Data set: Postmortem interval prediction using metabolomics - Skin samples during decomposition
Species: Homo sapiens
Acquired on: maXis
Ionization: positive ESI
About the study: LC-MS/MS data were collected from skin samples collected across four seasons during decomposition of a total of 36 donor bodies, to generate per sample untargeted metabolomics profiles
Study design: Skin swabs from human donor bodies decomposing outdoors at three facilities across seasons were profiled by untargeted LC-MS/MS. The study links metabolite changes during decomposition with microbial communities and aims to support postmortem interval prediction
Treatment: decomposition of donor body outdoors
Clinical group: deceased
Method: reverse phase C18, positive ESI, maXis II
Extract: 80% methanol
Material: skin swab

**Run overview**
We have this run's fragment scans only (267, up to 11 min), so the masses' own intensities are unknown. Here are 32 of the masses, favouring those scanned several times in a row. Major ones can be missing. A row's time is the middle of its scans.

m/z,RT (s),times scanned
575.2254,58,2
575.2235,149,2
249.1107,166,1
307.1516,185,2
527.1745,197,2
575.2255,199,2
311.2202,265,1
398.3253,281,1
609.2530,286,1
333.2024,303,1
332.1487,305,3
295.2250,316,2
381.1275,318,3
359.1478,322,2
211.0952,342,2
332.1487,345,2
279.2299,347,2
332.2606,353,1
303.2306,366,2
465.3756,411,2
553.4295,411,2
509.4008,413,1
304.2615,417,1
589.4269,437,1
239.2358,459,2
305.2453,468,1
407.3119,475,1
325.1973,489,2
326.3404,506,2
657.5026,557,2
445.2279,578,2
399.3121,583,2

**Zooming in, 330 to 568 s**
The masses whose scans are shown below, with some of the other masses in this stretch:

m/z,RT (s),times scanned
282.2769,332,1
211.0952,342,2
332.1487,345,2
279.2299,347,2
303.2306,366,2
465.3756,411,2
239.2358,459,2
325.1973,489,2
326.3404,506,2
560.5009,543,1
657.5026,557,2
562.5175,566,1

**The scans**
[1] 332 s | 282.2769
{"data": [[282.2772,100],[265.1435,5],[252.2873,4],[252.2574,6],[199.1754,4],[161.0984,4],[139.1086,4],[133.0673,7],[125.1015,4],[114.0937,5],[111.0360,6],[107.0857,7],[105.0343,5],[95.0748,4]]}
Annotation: Tentative composition C18H36NO+. This scan alone may not settle the call.

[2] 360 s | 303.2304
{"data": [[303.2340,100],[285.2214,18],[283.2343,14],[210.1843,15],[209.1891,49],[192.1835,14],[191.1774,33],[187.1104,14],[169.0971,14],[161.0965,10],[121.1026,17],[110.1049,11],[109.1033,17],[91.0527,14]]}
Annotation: Tentative composition C20H31O2+.

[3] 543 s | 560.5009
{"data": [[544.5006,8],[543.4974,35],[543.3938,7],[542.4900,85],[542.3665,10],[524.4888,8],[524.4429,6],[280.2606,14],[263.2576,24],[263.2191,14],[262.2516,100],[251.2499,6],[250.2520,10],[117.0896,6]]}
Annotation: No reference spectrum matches. Ranked ion formulas (unconfirmed): C36H66NO3+, score 0.92. If right, neutral C36H65NO3, [M+H]+. If C36H66NO3+: fragments: 542.4900 C36H64NO2+, 524.4888 C36H62NO+, 280.2606 C18H34NO+, 262.2516 C18H32N+, 250.2520 C17H32N+, 117.0896 C6H13O2+. Precursor loses H2O to 542.4900.

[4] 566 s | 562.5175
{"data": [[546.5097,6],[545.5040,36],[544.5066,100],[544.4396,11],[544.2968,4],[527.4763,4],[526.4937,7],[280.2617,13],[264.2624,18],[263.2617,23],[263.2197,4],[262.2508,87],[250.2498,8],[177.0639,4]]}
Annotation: C36H68NO3+; most likely C36H67NO3 as [M+H]+. No structure assigned. Class: Sphingolipids.
Annotated peaks: 262.2508 C18H32N+ | 280.2617 C18H34NO+ | 526.4937 C36H64NO+ (2 H2O lost) | 544.5066 C36H66NO2+ (H2O lost)

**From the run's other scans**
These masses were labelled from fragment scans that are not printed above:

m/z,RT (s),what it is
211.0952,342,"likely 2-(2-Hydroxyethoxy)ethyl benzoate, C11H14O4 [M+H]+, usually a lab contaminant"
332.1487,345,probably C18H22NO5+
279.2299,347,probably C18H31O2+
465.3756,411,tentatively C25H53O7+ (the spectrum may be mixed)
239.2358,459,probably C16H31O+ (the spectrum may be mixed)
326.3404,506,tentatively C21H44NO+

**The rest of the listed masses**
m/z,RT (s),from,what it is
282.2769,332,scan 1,tentatively C18H36NO+
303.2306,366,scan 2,tentatively C20H31O2+
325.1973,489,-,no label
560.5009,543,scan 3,no label
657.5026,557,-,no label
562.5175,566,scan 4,probably C36H67NO3 [M+H]+